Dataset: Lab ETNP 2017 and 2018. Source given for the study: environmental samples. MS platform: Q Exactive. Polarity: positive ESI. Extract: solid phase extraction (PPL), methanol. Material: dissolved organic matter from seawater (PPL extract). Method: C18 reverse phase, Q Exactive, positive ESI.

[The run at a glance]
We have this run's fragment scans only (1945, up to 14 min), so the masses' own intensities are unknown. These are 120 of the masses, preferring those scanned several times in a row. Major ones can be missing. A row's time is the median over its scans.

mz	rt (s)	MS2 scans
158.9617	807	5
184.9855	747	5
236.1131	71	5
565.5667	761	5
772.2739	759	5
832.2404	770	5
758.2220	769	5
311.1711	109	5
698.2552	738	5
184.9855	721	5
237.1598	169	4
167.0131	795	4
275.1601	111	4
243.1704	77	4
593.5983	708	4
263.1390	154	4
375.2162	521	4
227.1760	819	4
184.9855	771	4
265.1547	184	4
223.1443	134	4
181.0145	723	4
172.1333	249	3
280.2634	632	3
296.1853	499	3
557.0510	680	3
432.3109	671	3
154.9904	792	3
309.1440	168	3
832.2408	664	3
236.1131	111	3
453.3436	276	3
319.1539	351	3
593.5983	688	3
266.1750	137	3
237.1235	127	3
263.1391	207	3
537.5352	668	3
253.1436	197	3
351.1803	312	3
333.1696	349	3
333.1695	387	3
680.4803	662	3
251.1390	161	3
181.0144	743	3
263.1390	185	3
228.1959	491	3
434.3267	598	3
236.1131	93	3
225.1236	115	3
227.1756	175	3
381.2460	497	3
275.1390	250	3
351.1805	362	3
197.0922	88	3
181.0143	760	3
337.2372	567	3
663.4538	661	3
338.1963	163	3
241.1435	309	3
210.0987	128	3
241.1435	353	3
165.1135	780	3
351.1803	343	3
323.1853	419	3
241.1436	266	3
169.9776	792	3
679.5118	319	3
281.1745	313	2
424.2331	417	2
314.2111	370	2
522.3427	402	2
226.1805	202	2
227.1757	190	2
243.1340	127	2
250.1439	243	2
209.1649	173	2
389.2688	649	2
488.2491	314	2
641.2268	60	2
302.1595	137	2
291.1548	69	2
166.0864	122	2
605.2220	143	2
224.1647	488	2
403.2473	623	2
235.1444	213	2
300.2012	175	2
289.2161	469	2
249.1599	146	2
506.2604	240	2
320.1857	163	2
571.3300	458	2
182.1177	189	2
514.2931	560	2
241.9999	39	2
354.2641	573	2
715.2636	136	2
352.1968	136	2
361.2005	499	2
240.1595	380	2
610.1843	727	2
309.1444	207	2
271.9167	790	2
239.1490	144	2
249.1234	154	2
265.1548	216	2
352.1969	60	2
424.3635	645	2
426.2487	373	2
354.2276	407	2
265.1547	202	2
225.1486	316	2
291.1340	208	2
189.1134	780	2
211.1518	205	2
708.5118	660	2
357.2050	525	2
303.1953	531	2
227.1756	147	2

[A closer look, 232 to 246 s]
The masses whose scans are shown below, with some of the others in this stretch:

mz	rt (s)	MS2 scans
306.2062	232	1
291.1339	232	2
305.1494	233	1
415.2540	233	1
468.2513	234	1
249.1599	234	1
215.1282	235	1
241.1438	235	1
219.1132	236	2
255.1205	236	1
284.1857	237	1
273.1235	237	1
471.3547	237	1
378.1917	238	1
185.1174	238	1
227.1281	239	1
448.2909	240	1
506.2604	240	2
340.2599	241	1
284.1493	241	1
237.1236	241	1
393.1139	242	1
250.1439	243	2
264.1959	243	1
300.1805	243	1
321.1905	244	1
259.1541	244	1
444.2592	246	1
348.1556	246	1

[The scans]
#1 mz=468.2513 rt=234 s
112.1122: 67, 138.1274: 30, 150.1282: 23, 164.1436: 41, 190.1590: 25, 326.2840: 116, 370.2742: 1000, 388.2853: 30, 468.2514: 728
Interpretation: Formula candidates: C24H39NO6P+ 0.50. Mass differences fit H3PO4 to 370.2742. Small ions: 112.1122 C7H14N+.

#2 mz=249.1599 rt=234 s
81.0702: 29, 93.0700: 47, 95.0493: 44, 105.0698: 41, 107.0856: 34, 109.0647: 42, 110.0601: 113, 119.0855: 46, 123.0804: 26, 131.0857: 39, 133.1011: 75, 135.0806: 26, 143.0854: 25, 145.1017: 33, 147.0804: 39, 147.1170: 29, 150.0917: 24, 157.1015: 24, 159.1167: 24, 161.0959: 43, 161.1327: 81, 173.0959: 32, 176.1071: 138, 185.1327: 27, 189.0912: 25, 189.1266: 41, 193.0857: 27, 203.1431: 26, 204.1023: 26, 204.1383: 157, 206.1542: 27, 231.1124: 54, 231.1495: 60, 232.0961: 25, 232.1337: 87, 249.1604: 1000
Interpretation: Best ion formula, uncertain: C14H21N2O2+.
Peak formulas, by exact mass:
- m/z 249.1604 C14H21N2O2+ (precursor)
- m/z 232.1337 C14H18NO2+ loss of NH3
- m/z 231.1495 C14H19N2O+ loss of H2O
- m/z 206.1542 C13H20NO+ loss of HNCO
- m/z 204.1383 C13H18NO+ loss of CH3NO
- m/z 204.1023 C12H14NO2+ loss of C2H7N
- m/z 189.1266 C13H17O+ loss of CH4N2O
- m/z 189.0912 C12H13O2+ loss of C2H8N2
- m/z 176.1071 C11H14NO+ loss of C3H7NO
- m/z 173.0959 C12H13O+ loss of C2H8N2O
- m/z 161.1327 C12H17+ loss of C2H4N2O2
- m/z 161.0959 C11H13O+ loss of C3H8N2O
- m/z 157.1015 C12H13+ loss of C2H8N2O2
- m/z 150.0917 C9H12NO+ loss of C5H9NO
- m/z 147.1170 C11H15+
- m/z 147.0804 C10H11O+
- m/z 143.0854 C11H11+
- m/z 135.0806 C9H11O+
- m/z 131.0857 C10H11+
- m/z 123.0804 C8H11O+
- m/z 119.0855 C9H11+
- m/z 110.0601 C6H8NO+
- m/z 109.0647 C7H9O+
- m/z 107.0856 C8H11+
- m/z 105.0698 C8H9+
- m/z 95.0493 C6H7O+
- m/z 93.0700 C7H9+
- m/z 81.0702 C6H9+

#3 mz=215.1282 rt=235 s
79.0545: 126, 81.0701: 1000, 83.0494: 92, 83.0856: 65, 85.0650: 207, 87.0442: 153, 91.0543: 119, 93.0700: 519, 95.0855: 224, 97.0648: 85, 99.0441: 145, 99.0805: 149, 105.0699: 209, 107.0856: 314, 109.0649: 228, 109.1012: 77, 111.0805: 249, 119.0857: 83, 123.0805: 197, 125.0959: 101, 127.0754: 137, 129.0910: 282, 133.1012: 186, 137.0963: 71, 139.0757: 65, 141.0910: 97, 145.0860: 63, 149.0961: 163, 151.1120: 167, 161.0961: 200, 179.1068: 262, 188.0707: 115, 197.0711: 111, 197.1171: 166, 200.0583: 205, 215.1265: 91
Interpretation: Ion formula C11H19O4+; adduct and structure open.
Peak formulas, by exact mass:
- m/z 215.1265 C11H19O4+ (precursor)
- m/z 197.1171 C11H17O3+ loss of H2O
- m/z 179.1068 C11H15O2+ loss of 2 H2O
- m/z 161.0961 C11H13O+ loss of 3 H2O
- m/z 151.1120 C10H15O+ loss of CH2O2 + H2O
- m/z 149.0961 C10H13O+
- m/z 141.0910 C8H13O2+ loss of C3H6O2
- m/z 139.0757 C8H11O2+ loss of C3H8O2
- m/z 137.0963 C9H13O+ loss of C2H6O3
- m/z 129.0910 C7H13O2+ loss of C4H6O2
- m/z 127.0754 C7H11O2+ loss of C4H8O2
- m/z 125.0959 C8H13O+ loss of C3H6O3
- m/z 123.0805 C8H11O+ loss of C3H8O3
- m/z 119.0857 C9H11+
- m/z 111.0805 C7H11O+
- m/z 109.1012 C8H13+
- m/z 109.0649 C7H9O+
- m/z 107.0856 C8H11+
- m/z 105.0699 C8H9+
- m/z 99.0805 C6H11O+
- m/z 99.0441 C5H7O2+
- m/z 97.0648 C6H9O+
- m/z 95.0855 C7H11+
- m/z 93.0700 C7H9+
- m/z 91.0543 C7H7+
- m/z 87.0442 C4H7O2+
- m/z 85.0650 C5H9O+
- m/z 83.0856 C6H11+
- m/z 83.0494 C5H7O+
- m/z 81.0701 C6H9+
- m/z 79.0545 C6H7+

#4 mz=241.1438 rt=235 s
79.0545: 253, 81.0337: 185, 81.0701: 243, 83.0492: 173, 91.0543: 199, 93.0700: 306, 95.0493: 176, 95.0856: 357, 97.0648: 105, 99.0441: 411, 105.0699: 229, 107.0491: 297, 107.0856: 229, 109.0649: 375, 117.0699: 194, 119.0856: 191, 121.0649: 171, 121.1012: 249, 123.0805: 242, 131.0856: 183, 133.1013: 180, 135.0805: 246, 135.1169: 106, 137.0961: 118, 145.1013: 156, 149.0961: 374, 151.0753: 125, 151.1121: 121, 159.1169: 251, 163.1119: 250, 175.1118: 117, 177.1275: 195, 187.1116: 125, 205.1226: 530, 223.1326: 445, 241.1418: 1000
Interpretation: Mass differences fit H2O to 223.1326, 2 H2O to 205.1226, CH2O2 + H2O to 177.1275, C6H10O4 to 95.0856. Small ions: 163.1119 C11H15O+, 151.1121 C10H15O+, 149.0961 C10H13O+, 137.0961 C9H13O+, 135.1169 C10H15+, 135.0805 C9H11O+, 123.0805 C8H11O+, 121.0649 C8H9O+, 119.0856 C9H11+, 109.0649 C7H9O+, 107.0856 C8H11+, 107.0491 C7H7O+, 105.0699 C8H9+, 99.0441 C5H7O2+, 97.0648 C6H9O+, 95.0856 C7H11+, 95.0493 C6H7O+, 93.0700 C7H9+, 91.0543 C7H7+, 83.0492 C5H7O+, 81.0701 C6H9+, 81.0337 C5H5O+, 79.0545 C6H7+.

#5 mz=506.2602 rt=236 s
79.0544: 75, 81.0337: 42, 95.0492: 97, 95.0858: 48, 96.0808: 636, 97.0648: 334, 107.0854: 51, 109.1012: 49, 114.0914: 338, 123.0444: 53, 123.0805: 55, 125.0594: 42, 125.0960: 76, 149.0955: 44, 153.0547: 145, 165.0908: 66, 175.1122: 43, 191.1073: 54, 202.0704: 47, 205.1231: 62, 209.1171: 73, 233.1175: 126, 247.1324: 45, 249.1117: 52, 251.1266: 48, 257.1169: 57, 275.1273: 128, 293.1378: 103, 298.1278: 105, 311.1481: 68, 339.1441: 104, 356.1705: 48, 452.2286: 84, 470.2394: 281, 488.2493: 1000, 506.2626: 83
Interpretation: Ion C23H40NO11+, likely [M+H]+ of C23H39NO11; structure open.
Peak formulas, by exact mass:
- m/z 506.2626 C23H40NO11+ (precursor)
- m/z 488.2493 C23H38NO10+ loss of H2O
- m/z 470.2394 C23H36NO9+ loss of 2 H2O
- m/z 452.2286 C23H34NO8+ loss of 3 H2O
- m/z 356.1705 C17H26NO7+
- m/z 311.1481 C16H23O6+
- m/z 298.1278 C14H20NO6+
- m/z 275.1273 C16H19O4+
- m/z 257.1169 C16H17O3+
- m/z 249.1117 C14H17O4+
- m/z 247.1324 C15H19O3+
- m/z 233.1175 C14H17O3+
- m/z 209.1171 C12H17O3+
- m/z 205.1231 C13H17O2+
- m/z 202.0704 C8H12NO5+
- m/z 191.1073 C12H15O2+
- m/z 175.1122 C12H15O+
- m/z 165.0908 C10H13O2+
- m/z 153.0547 C8H9O3+
- m/z 149.0955 C10H13O+
- m/z 125.0960 C8H13O+
- m/z 125.0594 C7H9O2+
- m/z 123.0805 C8H11O+
- m/z 123.0444 C7H7O2+
- m/z 114.0914 C6H12NO+
- m/z 109.1012 C8H13+
- m/z 107.0854 C8H11+
- m/z 97.0648 C6H9O+
- m/z 96.0808 C6H10N+
- m/z 95.0858 C7H11+
- m/z 95.0492 C6H7O+
- m/z 81.0337 C5H5O+
- m/z 79.0544 C6H7+

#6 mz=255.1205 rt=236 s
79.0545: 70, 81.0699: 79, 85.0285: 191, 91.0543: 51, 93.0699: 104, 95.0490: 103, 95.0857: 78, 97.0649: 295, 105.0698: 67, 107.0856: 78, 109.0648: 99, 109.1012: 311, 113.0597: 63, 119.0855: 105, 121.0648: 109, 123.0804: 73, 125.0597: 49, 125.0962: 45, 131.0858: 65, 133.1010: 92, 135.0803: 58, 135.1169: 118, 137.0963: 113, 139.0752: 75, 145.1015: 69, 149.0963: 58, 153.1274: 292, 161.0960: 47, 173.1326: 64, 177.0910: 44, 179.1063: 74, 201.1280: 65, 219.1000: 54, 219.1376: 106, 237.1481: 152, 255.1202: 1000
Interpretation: Best ion formula, uncertain: C11H20NaO5+.
Peak formulas, by exact mass:
- m/z 255.1202 C11H20NaO5+ (precursor)
- m/z 179.1063 C11H15O2+
- m/z 177.0910 C11H13O2+
- m/z 161.0960 C11H13O+
- m/z 153.1274 C10H17O+
- m/z 149.0963 C10H13O+
- m/z 139.0752 C8H11O2+
- m/z 137.0963 C9H13O+
- m/z 135.1169 C10H15+
- m/z 135.0803 C9H11O+
- m/z 131.0858 C10H11+
- m/z 125.0962 C8H13O+
- m/z 125.0597 C7H9O2+
- m/z 123.0804 C8H11O+
- m/z 121.0648 C8H9O+
- m/z 119.0855 C9H11+
- m/z 113.0597 C6H9O2+
- m/z 109.1012 C8H13+
- m/z 109.0648 C7H9O+
- m/z 107.0856 C8H11+
- m/z 105.0698 C8H9+
- m/z 97.0649 C6H9O+
- m/z 95.0857 C7H11+
- m/z 95.0490 C6H7O+
- m/z 93.0699 C7H9+
- m/z 91.0543 C7H7+
- m/z 85.0285 C4H5O2+
- m/z 81.0699 C6H9+
- m/z 79.0545 C6H7+

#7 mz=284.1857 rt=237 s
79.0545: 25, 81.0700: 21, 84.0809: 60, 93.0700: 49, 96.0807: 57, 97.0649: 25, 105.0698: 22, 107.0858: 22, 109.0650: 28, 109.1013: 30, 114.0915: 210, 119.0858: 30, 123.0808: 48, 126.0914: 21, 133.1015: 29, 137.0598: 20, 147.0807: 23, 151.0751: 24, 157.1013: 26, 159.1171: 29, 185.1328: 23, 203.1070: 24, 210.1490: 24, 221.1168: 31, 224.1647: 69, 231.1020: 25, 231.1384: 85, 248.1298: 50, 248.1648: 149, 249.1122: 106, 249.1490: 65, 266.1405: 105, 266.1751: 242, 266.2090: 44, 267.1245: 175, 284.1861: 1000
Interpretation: Ion formula C15H26NO4+; adduct and structure open.
Peak formulas, by exact mass:
- m/z 284.1861 C15H26NO4+ (precursor)
- m/z 266.1751 C15H24NO3+ loss of H2O
- m/z 249.1490 C15H21O3+ loss of H2O + NH3
- m/z 248.1648 C15H22NO2+ loss of 2 H2O
- m/z 231.1384 C15H19O2+ loss of 2 H2O + NH3
- m/z 224.1647 C13H22NO2+ loss of C2H4O2
- m/z 221.1168 C13H17O3+
- m/z 210.1490 C12H20NO2+ loss of C3H6O2
- m/z 203.1070 C13H15O2+
- m/z 185.1328 C14H17+
- m/z 157.1013 C12H13+
- m/z 151.0751 C9H11O2+
- m/z 147.0807 C10H11O+
- m/z 137.0598 C8H9O2+
- m/z 126.0914 C7H12NO+
- m/z 123.0808 C8H11O+
- m/z 119.0858 C9H11+
- m/z 114.0915 C6H12NO+
- m/z 109.1013 C8H13+
- m/z 109.0650 C7H9O+
- m/z 107.0858 C8H11+
- m/z 105.0698 C8H9+
- m/z 97.0649 C6H9O+
- m/z 96.0807 C6H10N+
- m/z 93.0700 C7H9+
- m/z 84.0809 C5H10N+
- m/z 81.0700 C6H9+
- m/z 79.0545 C6H7+

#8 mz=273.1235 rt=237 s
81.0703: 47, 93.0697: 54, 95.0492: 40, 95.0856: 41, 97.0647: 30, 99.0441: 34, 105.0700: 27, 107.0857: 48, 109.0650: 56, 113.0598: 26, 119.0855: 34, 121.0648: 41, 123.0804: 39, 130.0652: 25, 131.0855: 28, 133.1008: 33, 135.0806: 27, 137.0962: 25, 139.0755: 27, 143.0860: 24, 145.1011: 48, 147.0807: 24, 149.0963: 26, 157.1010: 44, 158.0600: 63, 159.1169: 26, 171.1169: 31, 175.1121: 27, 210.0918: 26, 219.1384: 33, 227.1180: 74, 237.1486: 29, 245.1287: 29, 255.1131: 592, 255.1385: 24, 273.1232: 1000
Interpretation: Ion formula C15H17N2O3+; adduct and structure open.
Peak formulas, by exact mass:
- m/z 273.1232 C15H17N2O3+ (precursor)
- m/z 255.1131 C15H15N2O2+ loss of H2O
- m/z 245.1287 C14H17N2O2+ loss of CO
- m/z 227.1180 C14H15N2O+ loss of CH2O2
- m/z 210.0918 C14H12NO+ loss of CH5NO2
- m/z 175.1121 C12H15O+ loss of C3H2N2O2
- m/z 171.1169 C13H15+
- m/z 158.0600 C10H8NO+
- m/z 157.1010 C12H13+
- m/z 149.0963 C10H13O+
- m/z 147.0807 C10H11O+
- m/z 143.0860 C11H11+
- m/z 139.0755 C8H11O2+
- m/z 137.0962 C9H13O+
- m/z 135.0806 C9H11O+
- m/z 131.0855 C10H11+
- m/z 130.0652 C9H8N+
- m/z 123.0804 C8H11O+
- m/z 121.0648 C8H9O+
- m/z 119.0855 C9H11+
- m/z 113.0598 C6H9O2+
- m/z 109.0650 C7H9O+
- m/z 107.0857 C8H11+
- m/z 105.0700 C8H9+
- m/z 99.0441 C5H7O2+
- m/z 97.0647 C6H9O+
- m/z 95.0856 C7H11+
- m/z 95.0492 C6H7O+
- m/z 93.0697 C7H9+
- m/z 81.0703 C6H9+

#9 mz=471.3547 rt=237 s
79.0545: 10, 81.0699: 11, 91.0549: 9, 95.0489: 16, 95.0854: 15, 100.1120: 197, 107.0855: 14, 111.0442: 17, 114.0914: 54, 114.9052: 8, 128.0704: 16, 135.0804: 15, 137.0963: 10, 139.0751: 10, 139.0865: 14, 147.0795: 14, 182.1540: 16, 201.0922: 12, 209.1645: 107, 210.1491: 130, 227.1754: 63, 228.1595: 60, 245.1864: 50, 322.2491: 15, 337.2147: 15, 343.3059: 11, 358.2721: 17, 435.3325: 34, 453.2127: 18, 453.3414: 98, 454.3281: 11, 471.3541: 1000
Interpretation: Tentatively NCCCCCCNC(=O)CCCCC(=O)NCCCCCCNC(=O)CCCCC(=O)O or a related isomer (C24H46N4O5, [M+H]+).
Peak formulas, by exact mass:
- m/z 471.3541 C24H47N4O5+ (precursor)
- m/z 454.3281 C24H44N3O5+ loss of NH3
- m/z 435.3325 C24H43N4O3+ loss of 2 H2O
- m/z 343.3059 C18H39N4O2+
- m/z 322.2491 C18H32N3O2+
- m/z 245.1864 C12H25N2O3+
- m/z 228.1595 C12H22NO3+
- m/z 227.1754 C12H23N2O2+
- m/z 210.1491 C12H20NO2+
- m/z 209.1645 C12H21N2O+
- m/z 182.1540 C11H20NO+
- m/z 139.0865 C7H11N2O+
- m/z 139.0751 C8H11O2+
- m/z 137.0963 C9H13O+
- m/z 135.0804 C9H11O+
- m/z 128.0704 C6H10NO2+
- m/z 114.0914 C6H12NO+
- m/z 111.0442 C6H7O2+
- m/z 107.0855 C8H11+
- m/z 100.1120 C6H14N+
- m/z 95.0854 C7H11+
- m/z 95.0489 C6H7O+
- m/z 91.0549 C7H7+
- m/z 81.0699 C6H9+
- m/z 79.0545 C6H7+
Chance of each structure for C24H46N4O5 [M+H]+:
- 0.40 NCCCCCCNC(=O)CCCCC(=O)NCCCCCCNC(=O)CCCCC(=O)O
- 0.60 none of these

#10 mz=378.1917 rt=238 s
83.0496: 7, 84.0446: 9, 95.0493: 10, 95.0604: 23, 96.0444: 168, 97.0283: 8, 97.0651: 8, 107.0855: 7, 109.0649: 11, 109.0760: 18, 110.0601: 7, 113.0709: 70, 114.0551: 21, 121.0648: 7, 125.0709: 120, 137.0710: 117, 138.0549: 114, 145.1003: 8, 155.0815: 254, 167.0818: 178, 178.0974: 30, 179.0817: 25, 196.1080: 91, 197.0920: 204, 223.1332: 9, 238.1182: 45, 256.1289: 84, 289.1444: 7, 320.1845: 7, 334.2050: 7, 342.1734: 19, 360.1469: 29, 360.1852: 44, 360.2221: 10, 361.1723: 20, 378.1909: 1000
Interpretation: Small ions: 167.0818 C8H11N2O2+, 155.0815 C7H11N2O2+, 138.0549 C7H8NO2+, 137.0710 C7H9N2O+, 125.0709 C6H9N2O+, 114.0551 C5H8NO2+, 113.0709 C5H9N2O+, 109.0760 C6H9N2+, 96.0444 C5H6NO+, 95.0604 C5H7N2+.

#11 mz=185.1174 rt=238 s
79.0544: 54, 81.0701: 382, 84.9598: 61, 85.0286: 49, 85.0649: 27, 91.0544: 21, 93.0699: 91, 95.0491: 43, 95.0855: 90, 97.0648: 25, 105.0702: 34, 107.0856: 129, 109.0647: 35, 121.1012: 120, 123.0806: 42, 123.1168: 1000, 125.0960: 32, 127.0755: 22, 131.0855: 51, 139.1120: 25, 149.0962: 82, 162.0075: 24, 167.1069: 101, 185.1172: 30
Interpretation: Ion C10H17O3+, likely [M+H]+ of C10H16O3; structure open.
Peak formulas, by exact mass:
- m/z 185.1172 C10H17O3+ (precursor)
- m/z 167.1069 C10H15O2+ loss of H2O
- m/z 149.0962 C10H13O+ loss of 2 H2O
- m/z 131.0855 C10H11+ loss of 3 H2O
- m/z 123.1168 C9H15+ loss of CH2O3
- m/z 123.0806 C8H11O+ loss of C2H6O2
- m/z 107.0856 C8H11+ loss of C2H6O3
- m/z 95.0855 C7H11+ loss of C3H6O3
- m/z 95.0491 C6H7O+ loss of C4H10O2
- m/z 93.0699 C7H9+ loss of C3H8O3
- m/z 85.0286 C4H5O2+
- m/z 81.0701 C6H9+
- m/z 79.0544 C6H7+

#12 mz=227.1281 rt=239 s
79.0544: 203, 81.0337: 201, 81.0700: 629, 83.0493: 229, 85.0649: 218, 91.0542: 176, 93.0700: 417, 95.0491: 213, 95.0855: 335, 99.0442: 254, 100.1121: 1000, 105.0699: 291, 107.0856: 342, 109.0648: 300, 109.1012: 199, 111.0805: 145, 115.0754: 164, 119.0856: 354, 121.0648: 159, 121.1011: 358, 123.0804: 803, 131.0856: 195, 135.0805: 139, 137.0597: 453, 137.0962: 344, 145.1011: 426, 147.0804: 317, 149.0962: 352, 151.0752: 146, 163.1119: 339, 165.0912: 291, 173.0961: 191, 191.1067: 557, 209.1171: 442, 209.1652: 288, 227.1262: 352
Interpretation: Ion C12H19O4+, likely [M+H]+ of C12H18O4; structure open.
Peak formulas, by exact mass:
- m/z 227.1262 C12H19O4+ (precursor)
- m/z 209.1171 C12H17O3+ loss of H2O
- m/z 191.1067 C12H15O2+ loss of 2 H2O
- m/z 173.0961 C12H13O+ loss of 3 H2O
- m/z 165.0912 C10H13O2+ loss of C2H6O2
- m/z 163.1119 C11H15O+ loss of CH2O2 + H2O
- m/z 151.0752 C9H11O2+ loss of C3H8O2
- m/z 149.0962 C10H13O+ loss of C2H6O3
- m/z 147.0804 C10H11O+
- m/z 137.0962 C9H13O+ loss of C3H6O3
- m/z 137.0597 C8H9O2+ loss of C4H10O2
- m/z 135.0805 C9H11O+ loss of C3H8O3
- m/z 131.0856 C10H11+
- m/z 123.0804 C8H11O+
- m/z 121.0648 C8H9O+
- m/z 119.0856 C9H11+
- m/z 115.0754 C6H11O2+
- m/z 111.0805 C7H11O+
- m/z 109.1012 C8H13+
- m/z 109.0648 C7H9O+
- m/z 107.0856 C8H11+
- m/z 105.0699 C8H9+
- m/z 99.0442 C5H7O2+
- m/z 95.0855 C7H11+
- m/z 95.0491 C6H7O+
- m/z 93.0700 C7H9+
- m/z 91.0542 C7H7+
- m/z 85.0649 C5H9O+
- m/z 83.0493 C5H7O+
- m/z 81.0700 C6H9+
- m/z 81.0337 C5H5O+
- m/z 79.0544 C6H7+

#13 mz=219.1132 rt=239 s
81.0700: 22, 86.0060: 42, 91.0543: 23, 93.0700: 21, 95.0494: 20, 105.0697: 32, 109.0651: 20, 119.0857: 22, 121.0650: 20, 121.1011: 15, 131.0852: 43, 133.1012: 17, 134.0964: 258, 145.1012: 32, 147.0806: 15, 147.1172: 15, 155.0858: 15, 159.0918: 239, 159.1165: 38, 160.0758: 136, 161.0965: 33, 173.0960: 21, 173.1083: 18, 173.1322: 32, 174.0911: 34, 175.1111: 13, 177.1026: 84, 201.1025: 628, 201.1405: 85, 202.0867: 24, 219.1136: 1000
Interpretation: Ion C12H15N2O2+, likely [M+H]+ of C12H14N2O2; structure open.
Peak formulas, by exact mass:
- m/z 219.1136 C12H15N2O2+ (precursor)
- m/z 201.1025 C12H13N2O+ loss of H2O
- m/z 177.1026 C10H13N2O+ loss of C2H2O
- m/z 174.0911 C11H12NO+ loss of CH3NO
- m/z 160.0758 C10H10NO+ loss of C2H5NO
- m/z 159.0918 C10H11N2+ loss of C2H4O2
- m/z 134.0964 C9H12N+ loss of C3H3NO2
- m/z 131.0852 C10H11+ loss of C2H4N2O2
- m/z 105.0697 C8H9+

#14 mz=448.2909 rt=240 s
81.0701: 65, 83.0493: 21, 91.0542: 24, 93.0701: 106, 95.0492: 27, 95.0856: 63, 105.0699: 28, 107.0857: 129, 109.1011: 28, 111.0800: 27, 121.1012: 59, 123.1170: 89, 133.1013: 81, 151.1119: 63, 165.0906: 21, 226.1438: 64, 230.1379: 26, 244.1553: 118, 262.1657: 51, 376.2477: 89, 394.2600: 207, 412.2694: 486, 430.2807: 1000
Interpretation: Best ion formula, uncertain: C22H42NO8+.
Peak formulas, by exact mass:
- m/z 430.2807 C22H40NO7+ loss of H2O
- m/z 412.2694 C22H38NO6+ loss of 2 H2O
- m/z 394.2600 C22H36NO5+ loss of 3 H2O
- m/z 376.2477 C22H34NO4+
- m/z 262.1657 C12H24NO5+
- m/z 244.1553 C12H22NO4+
- m/z 226.1438 C12H20NO3+
- m/z 151.1119 C10H15O+
- m/z 123.1170 C9H15+
- m/z 107.0857 C8H11+
- m/z 95.0856 C7H11+
- m/z 93.0701 C7H9+
- m/z 81.0701 C6H9+

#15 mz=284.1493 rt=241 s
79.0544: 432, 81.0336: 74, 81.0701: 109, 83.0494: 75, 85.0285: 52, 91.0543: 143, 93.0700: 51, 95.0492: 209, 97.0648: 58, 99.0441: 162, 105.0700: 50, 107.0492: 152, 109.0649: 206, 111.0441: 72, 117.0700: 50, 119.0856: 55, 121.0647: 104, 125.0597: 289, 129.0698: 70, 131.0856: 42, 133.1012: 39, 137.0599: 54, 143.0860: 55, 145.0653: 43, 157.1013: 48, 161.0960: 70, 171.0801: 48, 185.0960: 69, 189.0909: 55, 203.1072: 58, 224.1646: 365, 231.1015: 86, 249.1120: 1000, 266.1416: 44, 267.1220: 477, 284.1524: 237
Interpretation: Ion formula C14H22NO5+; adduct and structure open.
Peak formulas, by exact mass:
- m/z 284.1524 C14H22NO5+ (precursor)
- m/z 267.1220 C14H19O5+ loss of NH3
- m/z 249.1120 C14H17O4+ loss of H2O + NH3
- m/z 231.1015 C14H15O3+ loss of 2 H2O + NH3
- m/z 203.1072 C13H15O2+
- m/z 189.0909 C12H13O2+
- m/z 185.0960 C13H13O+
- m/z 171.0801 C12H11O+
- m/z 161.0960 C11H13O+
- m/z 157.1013 C12H13+
- m/z 145.0653 C10H9O+
- m/z 143.0860 C11H11+
- m/z 137.0599 C8H9O2+
- m/z 131.0856 C10H11+
- m/z 129.0698 C10H9+
- m/z 125.0597 C7H9O2+
- m/z 121.0647 C8H9O+
- m/z 119.0856 C9H11+
- m/z 117.0700 C9H9+
- m/z 111.0441 C6H7O2+
- m/z 109.0649 C7H9O+
- m/z 107.0492 C7H7O+
- m/z 105.0700 C8H9+
- m/z 99.0441 C5H7O2+
- m/z 97.0648 C6H9O+
- m/z 95.0492 C6H7O+
- m/z 93.0700 C7H9+
- m/z 91.0543 C7H7+
- m/z 85.0285 C4H5O2+
- m/z 83.0494 C5H7O+
- m/z 81.0701 C6H9+
- m/z 81.0336 C5H5O+
- m/z 79.0544 C6H7+

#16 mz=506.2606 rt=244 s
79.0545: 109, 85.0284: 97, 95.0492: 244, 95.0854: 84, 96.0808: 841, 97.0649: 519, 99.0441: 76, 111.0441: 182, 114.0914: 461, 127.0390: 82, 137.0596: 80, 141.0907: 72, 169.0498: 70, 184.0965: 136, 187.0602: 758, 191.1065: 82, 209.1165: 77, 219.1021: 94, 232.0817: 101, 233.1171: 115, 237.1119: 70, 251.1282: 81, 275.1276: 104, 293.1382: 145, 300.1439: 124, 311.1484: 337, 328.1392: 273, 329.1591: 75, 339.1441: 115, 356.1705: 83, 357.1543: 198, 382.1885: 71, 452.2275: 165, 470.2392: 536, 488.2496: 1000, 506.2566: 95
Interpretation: Ion C23H40NO11+, likely [M+H]+ of C23H39NO11; structure open.
Peak formulas, by exact mass:
- m/z 506.2566 C23H40NO11+ (precursor)
- m/z 488.2496 C23H38NO10+ loss of H2O
- m/z 470.2392 C23H36NO9+ loss of 2 H2O
- m/z 452.2275 C23H34NO8+ loss of 3 H2O
- m/z 357.1543 C17H25O8+
- m/z 356.1705 C17H26NO7+
- m/z 329.1591 C16H25O7+
- m/z 328.1392 C15H22NO7+
- m/z 311.1484 C16H23O6+
- m/z 300.1439 C14H22NO6+
- m/z 275.1276 C16H19O4+
- m/z 251.1282 C14H19O4+
- m/z 237.1119 C13H17O4+
- m/z 233.1171 C14H17O3+
- m/z 232.0817 C9H14NO6+
- m/z 219.1021 C13H15O3+
- m/z 209.1165 C12H17O3+
- m/z 191.1065 C12H15O2+
- m/z 187.0602 C8H11O5+
- m/z 184.0965 C9H14NO3+
- m/z 169.0498 C8H9O4+
- m/z 141.0907 C8H13O2+
- m/z 137.0596 C8H9O2+
- m/z 127.0390 C6H7O3+
- m/z 114.0914 C6H12NO+
- m/z 111.0441 C6H7O2+
- m/z 99.0441 C5H7O2+
- m/z 97.0649 C6H9O+
- m/z 96.0808 C6H10N+
- m/z 95.0854 C7H11+
- m/z 95.0492 C6H7O+
- m/z 85.0284 C4H5O2+
- m/z 79.0545 C6H7+

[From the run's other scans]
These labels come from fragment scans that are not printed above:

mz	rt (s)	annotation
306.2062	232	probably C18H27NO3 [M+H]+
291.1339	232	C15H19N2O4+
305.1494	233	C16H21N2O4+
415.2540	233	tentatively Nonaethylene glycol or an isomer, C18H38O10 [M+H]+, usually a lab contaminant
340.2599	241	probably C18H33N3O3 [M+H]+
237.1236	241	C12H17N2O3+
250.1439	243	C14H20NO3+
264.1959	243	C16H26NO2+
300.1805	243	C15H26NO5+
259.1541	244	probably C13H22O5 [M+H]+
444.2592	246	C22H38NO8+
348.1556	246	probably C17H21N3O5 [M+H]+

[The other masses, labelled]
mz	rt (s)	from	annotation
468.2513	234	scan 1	unknown
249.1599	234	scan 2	tentatively C14H21N2O2+
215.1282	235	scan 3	C11H19O4+
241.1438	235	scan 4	unknown
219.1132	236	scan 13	probably C12H14N2O2 [M+H]+
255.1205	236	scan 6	tentatively C11H20NaO5+
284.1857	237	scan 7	C15H26NO4+
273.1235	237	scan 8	C15H17N2O3+
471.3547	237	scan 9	tentatively NCCCCCCNC(=O)CCCCC(=O)NCCCCCCNC(=O)CCCCC(=O)O or an isomer, C24H46N4O5 [M+H]+, usually a lab contaminant
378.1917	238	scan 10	unknown
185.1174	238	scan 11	probably C10H16O3 [M+H]+
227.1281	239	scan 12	probably C12H18O4 [M+H]+
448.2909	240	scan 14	tentatively C22H42NO8+
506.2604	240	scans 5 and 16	probably C23H39NO11 [M+H]+
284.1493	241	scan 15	C14H22NO5+
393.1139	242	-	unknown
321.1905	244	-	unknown